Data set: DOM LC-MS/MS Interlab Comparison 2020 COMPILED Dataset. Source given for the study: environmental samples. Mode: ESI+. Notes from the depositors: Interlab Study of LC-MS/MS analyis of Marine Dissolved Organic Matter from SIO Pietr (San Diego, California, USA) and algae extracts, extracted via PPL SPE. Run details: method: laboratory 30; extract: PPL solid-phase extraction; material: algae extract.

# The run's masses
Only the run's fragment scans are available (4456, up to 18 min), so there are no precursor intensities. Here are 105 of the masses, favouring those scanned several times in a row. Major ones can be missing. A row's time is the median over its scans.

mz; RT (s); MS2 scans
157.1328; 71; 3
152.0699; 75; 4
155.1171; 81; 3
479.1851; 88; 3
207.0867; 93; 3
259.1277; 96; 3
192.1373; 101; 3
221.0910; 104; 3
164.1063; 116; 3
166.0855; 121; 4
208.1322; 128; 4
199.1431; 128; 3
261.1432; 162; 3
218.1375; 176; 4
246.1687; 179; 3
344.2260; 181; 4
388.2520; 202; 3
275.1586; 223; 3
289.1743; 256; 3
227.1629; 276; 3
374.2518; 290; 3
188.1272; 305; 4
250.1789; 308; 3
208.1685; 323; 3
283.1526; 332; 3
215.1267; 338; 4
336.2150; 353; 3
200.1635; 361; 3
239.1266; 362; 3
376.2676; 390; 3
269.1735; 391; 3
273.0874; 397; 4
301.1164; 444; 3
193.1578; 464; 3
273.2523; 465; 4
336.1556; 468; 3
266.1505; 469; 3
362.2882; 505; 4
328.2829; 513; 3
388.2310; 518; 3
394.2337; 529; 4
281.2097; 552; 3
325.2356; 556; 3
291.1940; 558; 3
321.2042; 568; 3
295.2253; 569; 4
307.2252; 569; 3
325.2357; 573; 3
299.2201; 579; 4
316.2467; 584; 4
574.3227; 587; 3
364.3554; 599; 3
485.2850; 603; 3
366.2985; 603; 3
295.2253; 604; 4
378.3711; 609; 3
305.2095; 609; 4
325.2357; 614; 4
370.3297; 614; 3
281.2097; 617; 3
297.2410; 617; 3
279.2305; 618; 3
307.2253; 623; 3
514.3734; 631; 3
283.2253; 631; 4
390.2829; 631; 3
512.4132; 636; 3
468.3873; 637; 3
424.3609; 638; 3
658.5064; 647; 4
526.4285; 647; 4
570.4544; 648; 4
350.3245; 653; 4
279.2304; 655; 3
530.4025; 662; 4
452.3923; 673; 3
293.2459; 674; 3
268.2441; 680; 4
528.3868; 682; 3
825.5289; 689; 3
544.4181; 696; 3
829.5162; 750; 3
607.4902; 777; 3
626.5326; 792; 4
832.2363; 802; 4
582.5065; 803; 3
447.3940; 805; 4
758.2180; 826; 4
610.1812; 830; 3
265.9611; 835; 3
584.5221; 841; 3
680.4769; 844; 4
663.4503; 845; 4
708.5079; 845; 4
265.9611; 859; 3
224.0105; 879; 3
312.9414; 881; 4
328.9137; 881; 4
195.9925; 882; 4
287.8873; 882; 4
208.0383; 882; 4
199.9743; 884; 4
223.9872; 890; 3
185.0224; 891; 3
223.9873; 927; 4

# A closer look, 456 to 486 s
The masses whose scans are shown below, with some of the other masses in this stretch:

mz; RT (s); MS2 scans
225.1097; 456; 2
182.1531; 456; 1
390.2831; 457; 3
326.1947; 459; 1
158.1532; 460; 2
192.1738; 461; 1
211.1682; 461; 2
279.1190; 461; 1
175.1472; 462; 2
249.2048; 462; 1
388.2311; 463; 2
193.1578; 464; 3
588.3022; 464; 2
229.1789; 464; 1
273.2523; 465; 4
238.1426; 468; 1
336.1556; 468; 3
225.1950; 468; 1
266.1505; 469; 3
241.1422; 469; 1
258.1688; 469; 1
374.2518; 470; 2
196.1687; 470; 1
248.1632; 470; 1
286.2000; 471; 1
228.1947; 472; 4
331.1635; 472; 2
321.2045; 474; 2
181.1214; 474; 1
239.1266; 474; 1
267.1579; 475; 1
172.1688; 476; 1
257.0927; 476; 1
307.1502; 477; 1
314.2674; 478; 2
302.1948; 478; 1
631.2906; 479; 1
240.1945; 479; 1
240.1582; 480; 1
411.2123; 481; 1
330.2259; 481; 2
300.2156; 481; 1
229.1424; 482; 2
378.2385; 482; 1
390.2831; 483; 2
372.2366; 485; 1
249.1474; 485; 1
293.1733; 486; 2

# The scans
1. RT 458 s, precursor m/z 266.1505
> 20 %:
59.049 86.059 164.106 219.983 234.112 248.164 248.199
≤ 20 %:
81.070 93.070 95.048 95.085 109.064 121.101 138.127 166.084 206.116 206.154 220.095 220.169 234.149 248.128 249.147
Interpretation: Composition C13H25KNO2+; not identified further. This ion alone may not settle the call.

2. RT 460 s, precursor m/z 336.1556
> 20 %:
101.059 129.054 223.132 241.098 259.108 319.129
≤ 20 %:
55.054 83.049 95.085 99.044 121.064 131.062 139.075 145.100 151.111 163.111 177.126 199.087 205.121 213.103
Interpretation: Likely formula C15H23ClO5 ([M+NH4]+, ion C15H27ClNO5+). (p = 0.79).
Peak formulas, by exact mass: 319.129 C15H24ClO5+ loss of NH3 | 259.108 C13H20ClO3+ loss of C2H7NO2 | 241.098 C13H18ClO2+ | 223.132 C13H19O3+ | 213.103 C12H18ClO+ loss of C3H9NO4 | 205.121 C13H17O2+ | 199.087 C11H16ClO+ loss of C4H11NO4 | 177.126 C12H17O+ | 163.111 C11H15O+ | 151.111 C10H15O+ loss of C5H12ClNO4 | 145.100 C11H13+ | 139.075 C8H11O2+ loss of C7H16ClNO3 | 131.062 C7H12Cl+ | 129.054 C6H9O3+ | 121.064 C8H9O+ | 101.059 C5H9O2+ | 99.044 C5H7O2+ | 95.085 C7H11+ | 83.049 C5H7O+ | 55.054 C4H7+

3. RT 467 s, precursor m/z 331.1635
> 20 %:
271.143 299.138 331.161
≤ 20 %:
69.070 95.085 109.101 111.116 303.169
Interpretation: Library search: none. Formula candidates: C18H23N2O4+, score 0.71. The first would be C18H22N2O4 as [M+H]+. Under C18H23N2O4+: fragments: 303.169 C17H23N2O3+, 299.138 C17H19N2O3+, 271.143 C16H19N2O2+, 111.116 C8H15+, 109.101 C8H13+, 95.085 C7H11+, 69.070 C5H9+. Losses from the precursor: CO to 303.169, CH4O to 299.138, C2H4O2 to 271.143.

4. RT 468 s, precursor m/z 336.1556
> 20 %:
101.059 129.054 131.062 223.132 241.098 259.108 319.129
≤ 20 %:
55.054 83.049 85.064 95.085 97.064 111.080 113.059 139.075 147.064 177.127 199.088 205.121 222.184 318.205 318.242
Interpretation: Likely formula C15H23ClO5 ([M+NH4]+, ion C15H27ClNO5+). (p = 0.78).
Peak formulas, by exact mass: 319.129 C15H24ClO5+ loss of NH3 | 259.108 C13H20ClO3+ loss of C2H7NO2 | 241.098 C13H18ClO2+ | 223.132 C13H19O3+ | 222.184 C14H24NO+ loss of CH3ClO4 | 205.121 C13H17O2+ | 199.088 C11H16ClO+ loss of C4H11NO4 | 177.127 C12H17O+ | 147.064 C6H11O4+ loss of C9H16ClNO | 139.075 C8H11O2+ loss of C7H16ClNO3 | 131.062 C7H12Cl+ | 129.054 C6H9O3+ | 113.059 C6H9O2+ | 111.080 C7H11O+ | 101.059 C5H9O2+ | 97.064 C6H9O+ | 95.085 C7H11+ | 85.064 C5H9O+ | 83.049 C5H7O+ | 55.054 C4H7+

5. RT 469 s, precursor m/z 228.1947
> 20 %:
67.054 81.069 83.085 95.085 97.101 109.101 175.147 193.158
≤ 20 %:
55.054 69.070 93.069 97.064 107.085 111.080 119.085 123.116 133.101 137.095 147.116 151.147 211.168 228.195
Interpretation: Composition C13H26NO2+; not identified further. (p = 1.00).
Peak formulas, by exact mass: 228.195 C13H26NO2+ (precursor) | 211.168 C13H23O2+ loss of NH3 | 193.158 C13H21O+ loss of H2O + NH3 | 175.147 C13H19+ loss of 2 H2O + NH3 | 151.147 C11H19+ loss of C2H7NO2 | 147.116 C11H15+ | 133.101 C10H13+ | 123.116 C9H15+ loss of C4H11NO2 | 119.085 C9H11+ | 111.080 C7H11O+ loss of C6H15NO | 109.101 C8H13+ loss of C5H13NO2 | 107.085 C8H11+ | 97.101 C7H13+ loss of C6H13NO2 | 97.064 C6H9O+ loss of C7H17NO | 95.085 C7H11+ loss of C6H15NO2 | 93.069 C7H9+ | 83.085 C6H11+ loss of C7H15NO2 | 81.069 C6H9+ loss of C7H17NO2 | 69.070 C5H9+ loss of C8H17NO2 | 67.054 C5H7+ loss of C8H19NO2 | 55.054 C4H7+ loss of C9H19NO2

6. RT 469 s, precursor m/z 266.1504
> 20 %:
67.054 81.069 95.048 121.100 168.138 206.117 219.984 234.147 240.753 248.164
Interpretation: Composition C13H25KNO2+; not identified further. This ion alone may not settle the call.

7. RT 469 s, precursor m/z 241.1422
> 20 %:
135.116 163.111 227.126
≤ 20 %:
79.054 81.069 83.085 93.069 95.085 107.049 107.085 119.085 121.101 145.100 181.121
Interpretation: Likely formula C13H20O4 ([M+H]+, ion C13H21O4+). (p = 0.99).
Peak formulas, by exact mass: 227.126 C12H19O4+ loss of CH2 | 181.121 C11H17O2+ loss of C2H4O2 | 163.111 C11H15O+ loss of C2H6O3 | 145.100 C11H13+ | 135.116 C10H15+ loss of C3H6O4 | 121.101 C9H13+ loss of C4H8O4 | 119.085 C9H11+ loss of C4H10O4 | 107.085 C8H11+ loss of C5H10O4 | 107.049 C7H7O+ loss of C6H14O3 | 95.085 C7H11+ loss of C6H10O4 | 93.069 C7H9+ loss of C6H12O4 | 83.085 C6H11+ loss of C7H10O4 | 81.069 C6H9+ loss of C7H12O4 | 79.054 C6H7+ loss of C7H14O4

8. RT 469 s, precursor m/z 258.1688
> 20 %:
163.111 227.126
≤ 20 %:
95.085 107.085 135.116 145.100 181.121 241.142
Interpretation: Comes out with scan 7, and the two masses fit one molecule, C13H20O4, as [M+H]+ there and [M+NH4]+ here. The ion is then C13H24NO4+.
Peak formulas, by exact mass: 241.142 C13H21O4+ loss of NH3 | 227.126 C12H19O4+ loss of CH5N | 181.121 C11H17O2+ loss of C2H7NO2 | 163.111 C11H15O+ | 145.100 C11H13+ | 135.116 C10H15+ loss of C3H9NO4 | 107.085 C8H11+ loss of C5H13NO4 | 95.085 C7H11+ loss of C6H13NO4

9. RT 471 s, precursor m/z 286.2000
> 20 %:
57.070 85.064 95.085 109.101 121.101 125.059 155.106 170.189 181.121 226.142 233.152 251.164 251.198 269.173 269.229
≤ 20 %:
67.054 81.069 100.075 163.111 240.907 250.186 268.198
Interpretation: Composition C15H28NO4+; not identified further. (p = 1.00).
Peak formulas, by exact mass: 269.173 C15H25O4+ loss of NH3 | 251.164 C15H23O3+ loss of H2O + NH3 | 233.152 C15H21O2+ loss of 2 H2O + NH3 | 226.142 C12H20NO3+ loss of C3H8O | 181.121 C11H17O2+ loss of C4H11NO2 | 170.189 C11H24N+ loss of C4H4O4 | 155.106 C9H15O2+ loss of C6H13NO2 | 125.059 C7H9O2+ loss of C8H19NO2 | 121.101 C9H13+ loss of C6H15NO4 | 109.101 C8H13+ loss of C7H15NO4 | 95.085 C7H11+ loss of C8H17NO4 | 85.064 C5H9O+ | 81.069 C6H9+ | 67.054 C5H7+ | 57.070 C4H9+

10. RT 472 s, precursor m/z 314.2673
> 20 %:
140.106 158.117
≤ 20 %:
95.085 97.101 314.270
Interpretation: Composition C18H36NO3+; not identified further. (p = 1.00).
Peak formulas, by exact mass: 314.270 C18H36NO3+ (precursor) | 158.117 C8H16NO2+ loss of C10H20O | 140.106 C8H14NO+ loss of C10H22O2 | 97.101 C7H13+ | 95.085 C7H11+

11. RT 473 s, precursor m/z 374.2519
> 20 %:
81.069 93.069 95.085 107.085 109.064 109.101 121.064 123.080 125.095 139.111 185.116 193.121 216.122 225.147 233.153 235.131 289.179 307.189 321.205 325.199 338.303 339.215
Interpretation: Composition C19H36NO6+; not identified further. (p = 0.99).
Peak formulas, by exact mass: 339.215 C19H31O5+ loss of H2O + NH3 | 325.199 C18H29O5+ | 321.205 C19H29O4+ loss of 2 H2O + NH3 | 307.189 C18H27O4+ | 289.179 C18H25O3+ | 225.147 C13H21O3+ loss of C6H15NO3 | 216.122 C10H18NO4+ loss of C9H18O2 | 193.121 C12H17O2+ | 185.116 C10H17O3+ loss of C9H19NO3 | 139.111 C9H15O+ | 125.095 C8H13O+ | 123.080 C8H11O+ | 121.064 C8H9O+ | 109.101 C8H13+ | 109.064 C7H9O+ | 107.085 C8H11+ | 95.085 C7H11+ | 93.069 C7H9+ | 81.069 C6H9+

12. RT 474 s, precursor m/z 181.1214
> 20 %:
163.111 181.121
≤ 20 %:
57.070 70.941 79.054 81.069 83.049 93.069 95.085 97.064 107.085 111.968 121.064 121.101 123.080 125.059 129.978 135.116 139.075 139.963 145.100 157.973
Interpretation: Composition C11H17O2+; not identified further. (p = 1.00).
Candidates for C11H16O2 [M+H]+, with the chance of each: Dihydroactinidiolide, CC1(C)CCCC2(C)OC(=O)C=C12 (34%) | none of these (66%)
Peak formulas, by exact mass: 181.121 C11H17O2+ (precursor) | 163.111 C11H15O+ loss of H2O | 145.100 C11H13+ loss of 2 H2O | 139.075 C8H11O2+ loss of C3H6 | 135.116 C10H15+ loss of CH2O2 | 125.059 C7H9O2+ loss of C4H8 | 123.080 C8H11O+ loss of C3H6O | 121.101 C9H13+ loss of C2H4O2 | 121.064 C8H9O+ loss of C3H8O | 107.085 C8H11+ loss of C3H6O2 | 97.064 C6H9O+ loss of C5H8O | 95.085 C7H11+ loss of C4H6O2 | 93.069 C7H9+ loss of C4H8O2 | 83.049 C5H7O+ loss of C6H10O | 81.069 C6H9+ loss of C5H8O2 | 79.054 C6H7+ loss of C5H10O2 | 57.070 C4H9+ loss of C7H8O2

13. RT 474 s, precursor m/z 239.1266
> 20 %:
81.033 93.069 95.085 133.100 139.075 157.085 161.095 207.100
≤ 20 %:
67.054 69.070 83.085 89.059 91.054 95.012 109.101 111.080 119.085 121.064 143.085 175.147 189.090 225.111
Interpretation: Likely formula C13H18O4 ([M+H]+, ion C13H19O4+). (p = 0.98).
Candidates for C13H18O4 [M+H]+, with the chance of each: methyl 8-(furan-2-yl)-8-oxooctanoate, COC(=O)CCCCCCC(=O)c1ccco1 (29%) | none of these (71%)
Peak formulas, by exact mass: 225.111 C12H17O4+ loss of CH2 | 207.100 C12H15O3+ loss of CH4O | 189.090 C12H13O2+ | 161.095 C11H13O+ loss of C2H6O3 | 157.085 C8H13O3+ loss of C5H6O | 143.085 C11H11+ | 139.075 C8H11O2+ loss of C5H8O2 | 133.100 C10H13+ loss of C3H6O4 | 121.064 C8H9O+ loss of C5H10O3 | 119.085 C9H11+ loss of C4H8O4 | 111.080 C7H11O+ loss of C6H8O3 | 109.101 C8H13+ loss of C5H6O4 | 95.085 C7H11+ loss of C6H8O4 | 95.012 C5H3O2+ loss of C8H16O2 | 93.069 C7H9+ loss of C6H10O4 | 91.054 C7H7+ loss of C6H12O4 | 89.059 C4H9O2+ loss of C9H10O2 | 83.085 C6H11+ loss of C7H8O4 | 81.033 C5H5O+ loss of C8H14O3 | 69.070 C5H9+ loss of C8H10O4 | 67.054 C5H7+ loss of C8H12O4

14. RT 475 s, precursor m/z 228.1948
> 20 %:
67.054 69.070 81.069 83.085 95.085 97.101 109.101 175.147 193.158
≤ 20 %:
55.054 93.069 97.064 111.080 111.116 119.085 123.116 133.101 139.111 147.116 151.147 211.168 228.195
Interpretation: Composition C13H26NO2+; not identified further. (p = 1.00).
Peak formulas, by exact mass: 228.195 C13H26NO2+ (precursor) | 211.168 C13H23O2+ loss of NH3 | 193.158 C13H21O+ loss of H2O + NH3 | 175.147 C13H19+ loss of 2 H2O + NH3 | 151.147 C11H19+ loss of C2H7NO2 | 147.116 C11H15+ | 139.111 C9H15O+ loss of C4H11NO | 133.101 C10H13+ | 123.116 C9H15+ loss of C4H11NO2 | 119.085 C9H11+ | 111.116 C8H15+ loss of C5H11NO2 | 111.080 C7H11O+ loss of C6H15NO | 109.101 C8H13+ loss of C5H13NO2 | 97.101 C7H13+ loss of C6H13NO2 | 97.064 C6H9O+ loss of C7H17NO | 95.085 C7H11+ loss of C6H15NO2 | 93.069 C7H9+ | 83.085 C6H11+ loss of C7H15NO2 | 81.069 C6H9+ loss of C7H17NO2 | 69.070 C5H9+ loss of C8H17NO2 | 67.054 C5H7+ loss of C8H19NO2 | 55.054 C4H7+ loss of C9H19NO2

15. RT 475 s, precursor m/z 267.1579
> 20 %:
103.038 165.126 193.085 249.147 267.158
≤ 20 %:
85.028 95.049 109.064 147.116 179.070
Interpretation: Composition C15H23O4+; not identified further. (p = 1.00).
Peak formulas, by exact mass: 267.158 C15H23O4+ (precursor) | 249.147 C15H21O3+ loss of H2O | 193.085 C11H13O3+ loss of C4H10O | 179.070 C10H11O3+ loss of C5H12O | 165.126 C11H17O+ loss of C4H6O3 | 147.116 C11H15+ loss of C4H8O4 | 109.064 C7H9O+ loss of C8H14O3 | 103.038 C4H7O3+ loss of C11H16O | 95.049 C6H7O+ loss of C9H16O3 | 85.028 C4H5O2+ loss of C11H18O2

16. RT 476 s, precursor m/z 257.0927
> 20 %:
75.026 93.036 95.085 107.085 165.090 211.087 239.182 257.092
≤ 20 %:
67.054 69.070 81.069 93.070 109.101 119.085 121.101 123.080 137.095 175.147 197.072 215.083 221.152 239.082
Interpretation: Best ion formula, uncertain: C13H18ClO3+. This spectrum alone may not be enough to confirm it. (p = 0.54).
Peak formulas, by exact mass: 257.092 C13H18ClO3+ (precursor) | 239.082 C13H16ClO2+ loss of H2O | 215.083 C11H16ClO2+ loss of C2H2O | 211.087 C12H16ClO+ loss of CH2O2 | 197.072 C11H14ClO+ loss of C2H4O2 | 165.090 C10H13O2+ loss of C3H5ClO | 137.095 C9H13O+ loss of C4H5ClO2 | 123.080 C8H11O+ loss of C5H7ClO2 | 121.101 C9H13+ loss of C4H5ClO3 | 119.085 C9H11+ loss of C4H7ClO3 | 109.101 C8H13+ loss of C5H5ClO3 | 107.085 C8H11+ loss of C5H7ClO3 | 95.085 C7H11+ loss of C6H7ClO3 | 93.070 C7H9+ loss of C6H9ClO3 | 81.069 C6H9+ loss of C7H9ClO3 | 69.070 C5H9+ loss of C8H9ClO3 | 67.054 C5H7+ loss of C8H11ClO3

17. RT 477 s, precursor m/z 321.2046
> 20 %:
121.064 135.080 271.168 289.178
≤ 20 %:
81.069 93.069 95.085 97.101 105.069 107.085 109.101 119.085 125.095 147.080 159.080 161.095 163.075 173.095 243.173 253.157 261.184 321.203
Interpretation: Likely formula C19H28O4 ([M+H]+, ion C19H29O4+). (p = 0.80).
Candidates for C19H28O4 [M+H]+, with the chance of each: CCC1=C(C=CC(=O)CCCCCCCC(=O)OC)CCC1=O (18%) | none of these (82%)
Peak formulas, by exact mass: 321.203 C19H29O4+ (precursor) | 289.178 C18H25O3+ loss of CH4O | 271.168 C18H23O2+ | 261.184 C17H25O2+ loss of C2H4O2 | 253.157 C18H21O+ | 243.173 C17H23O+ loss of C2H6O3 | 173.095 C12H13O+ loss of C7H16O3 | 163.075 C10H11O2+ loss of C9H18O2 | 161.095 C11H13O+ loss of C8H16O3 | 159.080 C11H11O+ loss of C8H18O3 | 147.080 C10H11O+ loss of C9H18O3 | 135.080 C9H11O+ loss of C10H18O3 | 125.095 C8H13O+ loss of C11H16O3 | 121.064 C8H9O+ | 119.085 C9H11+ | 109.101 C8H13+ | 107.085 C8H11+ | 105.069 C8H9+ | 97.101 C7H13+ | 95.085 C7H11+ | 93.069 C7H9+ | 81.069 C6H9+

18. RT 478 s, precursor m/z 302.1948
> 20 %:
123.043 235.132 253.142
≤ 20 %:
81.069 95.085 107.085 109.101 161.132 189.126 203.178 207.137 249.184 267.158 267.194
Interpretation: Likely formula C15H24O5 ([M+NH4]+, ion C15H28NO5+). (p = 0.99).
Peak formulas, by exact mass: 267.158 C15H23O4+ loss of H2O + NH3 | 253.142 C14H21O4+ | 235.132 C14H19O3+ | 207.137 C13H19O2+ | 189.126 C13H17O+ | 161.132 C12H17+ | 123.043 C7H7O2+ | 109.101 C8H13+ loss of C7H15NO5 | 107.085 C8H11+ loss of C7H17NO5 | 95.085 C7H11+ | 81.069 C6H9+

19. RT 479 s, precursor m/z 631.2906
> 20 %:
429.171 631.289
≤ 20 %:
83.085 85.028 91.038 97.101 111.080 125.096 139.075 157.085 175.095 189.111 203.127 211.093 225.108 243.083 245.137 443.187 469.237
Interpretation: Best ion formula, uncertain: C28H48NaO14+. This ion alone may not settle the call. (p = 0.66).
Peak formulas, by exact mass: 631.289 C28H48NaO14+ (precursor) | 469.237 C22H38NaO9+ loss of C6H10O5 | 443.187 C19H32NaO10+ loss of C9H16O4 | 429.171 C18H30NaO10+ | 245.137 C12H21O5+ | 243.083 C9H16NaO6+ | 225.108 C10H18NaO4+ | 211.093 C9H16NaO4+ | 203.127 C10H19O4+ | 189.111 C9H17O4+ | 175.095 C8H15O4+ | 157.085 C8H13O3+ | 139.075 C8H11O2+ | 125.096 C8H13O+ | 111.080 C7H11O+ | 97.101 C7H13+ | 91.038 C3H7O3+ | 85.028 C4H5O2+ | 83.085 C6H11+

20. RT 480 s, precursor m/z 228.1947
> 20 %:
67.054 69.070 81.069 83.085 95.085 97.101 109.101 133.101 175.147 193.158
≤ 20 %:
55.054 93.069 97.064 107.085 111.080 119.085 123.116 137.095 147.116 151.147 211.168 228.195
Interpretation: Composition C13H26NO2+; not identified further. (p = 1.00). Class: Fatty Acyls.
Peak formulas, by exact mass: 228.195 C13H26NO2+ (precursor) | 211.168 C13H23O2+ loss of NH3 | 193.158 C13H21O+ loss of H2O + NH3 | 175.147 C13H19+ loss of 2 H2O + NH3 | 151.147 C11H19+ loss of C2H7NO2 | 147.116 C11H15+ | 133.101 C10H13+ | 123.116 C9H15+ loss of C4H11NO2 | 119.085 C9H11+ | 111.080 C7H11O+ loss of C6H15NO | 109.101 C8H13+ loss of C5H13NO2 | 107.085 C8H11+ | 97.101 C7H13+ loss of C6H13NO2 | 97.064 C6H9O+ loss of C7H17NO | 95.085 C7H11+ loss of C6H15NO2 | 93.069 C7H9+ | 83.085 C6H11+ loss of C7H15NO2 | 81.069 C6H9+ loss of C7H17NO2 | 69.070 C5H9+ loss of C8H17NO2 | 67.054 C5H7+ loss of C8H19NO2 | 55.054 C4H7+ loss of C9H19NO2

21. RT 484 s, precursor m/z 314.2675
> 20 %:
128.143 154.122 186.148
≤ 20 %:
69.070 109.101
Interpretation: Likely formula C18H35NO3 ([M+H]+, ion C18H36NO3+). (p = 0.78).
Peak formulas, by exact mass: 186.148 C10H20NO2+ loss of C8H16O | 154.122 C9H16NO+ loss of C9H20O2 | 128.143 C8H18N+ loss of C10H18O3 | 109.101 C8H13+ | 69.070 C5H9+

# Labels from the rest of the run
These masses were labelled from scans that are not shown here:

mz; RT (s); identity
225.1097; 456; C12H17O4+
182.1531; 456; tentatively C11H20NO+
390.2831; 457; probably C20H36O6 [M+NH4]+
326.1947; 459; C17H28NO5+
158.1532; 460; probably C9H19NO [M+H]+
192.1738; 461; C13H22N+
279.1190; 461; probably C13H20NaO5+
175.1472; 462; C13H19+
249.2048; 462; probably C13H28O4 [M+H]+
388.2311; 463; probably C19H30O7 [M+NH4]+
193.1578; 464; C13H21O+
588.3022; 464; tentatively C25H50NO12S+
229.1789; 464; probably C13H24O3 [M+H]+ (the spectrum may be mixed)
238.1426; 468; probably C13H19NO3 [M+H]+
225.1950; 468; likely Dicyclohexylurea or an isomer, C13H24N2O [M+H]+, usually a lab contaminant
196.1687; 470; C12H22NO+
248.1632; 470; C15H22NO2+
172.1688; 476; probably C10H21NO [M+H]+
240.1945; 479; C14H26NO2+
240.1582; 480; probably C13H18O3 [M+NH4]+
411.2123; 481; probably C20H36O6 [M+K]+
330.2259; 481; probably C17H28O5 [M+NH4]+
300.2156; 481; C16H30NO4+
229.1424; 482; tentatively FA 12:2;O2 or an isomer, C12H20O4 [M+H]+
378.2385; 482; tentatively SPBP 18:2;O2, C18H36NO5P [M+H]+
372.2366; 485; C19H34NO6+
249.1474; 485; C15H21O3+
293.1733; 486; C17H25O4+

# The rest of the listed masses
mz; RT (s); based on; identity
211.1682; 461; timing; probably [M+H-H2O]+ of the molecule that gives 229.1789 (C13H24O3)
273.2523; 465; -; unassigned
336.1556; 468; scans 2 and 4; probably C15H23ClO5 [M+NH4]+
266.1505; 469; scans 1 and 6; probably C13H25KNO2+
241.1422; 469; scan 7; probably C13H20O4 [M+H]+
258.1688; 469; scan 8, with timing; probably [M+NH4]+ of the molecule that gives 241.1422 (C13H20O4)
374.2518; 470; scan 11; C19H36NO6+
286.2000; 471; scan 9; C15H28NO4+
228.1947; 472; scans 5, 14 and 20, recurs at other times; C13H26NO2+ (perhaps background, or a peak's tail)
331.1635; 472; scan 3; unassigned
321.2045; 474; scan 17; probably C19H28O4 [M+H]+
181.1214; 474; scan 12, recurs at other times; C11H17O2+ (perhaps background, or a peak's tail)
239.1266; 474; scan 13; probably C13H18O4 [M+H]+
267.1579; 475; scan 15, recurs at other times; C15H23O4+ (perhaps background, or a peak's tail)
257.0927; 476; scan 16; tentatively C13H18ClO3+
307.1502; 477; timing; probably [M+Na]+ of the molecule that gives 302.1948 (C15H24O5)
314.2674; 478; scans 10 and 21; probably C18H35NO3 [M+H]+
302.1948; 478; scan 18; probably C15H24O5 [M+NH4]+
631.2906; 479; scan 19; tentatively C28H48NaO14+
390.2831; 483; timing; probably [M+NH4]+ of the molecule that gives 411.2123 (C20H36O6)

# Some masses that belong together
- At 464 s, 2 masses probably come from one molecule, C13H24O3: 229.1789 [M+H]+ and 211.1682 [M+H-H2O]+.
- At 469 s, 2 masses probably come from one molecule, C13H20O4: 241.1422 [M+H]+ and 258.1688 [M+NH4]+.
- At 478 s, 2 masses probably come from one molecule, C15H24O5: 302.1948 [M+NH4]+ and 307.1502 [M+Na]+.
- At 481 s, 2 masses probably come from one molecule, C20H36O6: 411.2123 [M+K]+ and 390.2831 [M+NH4]+.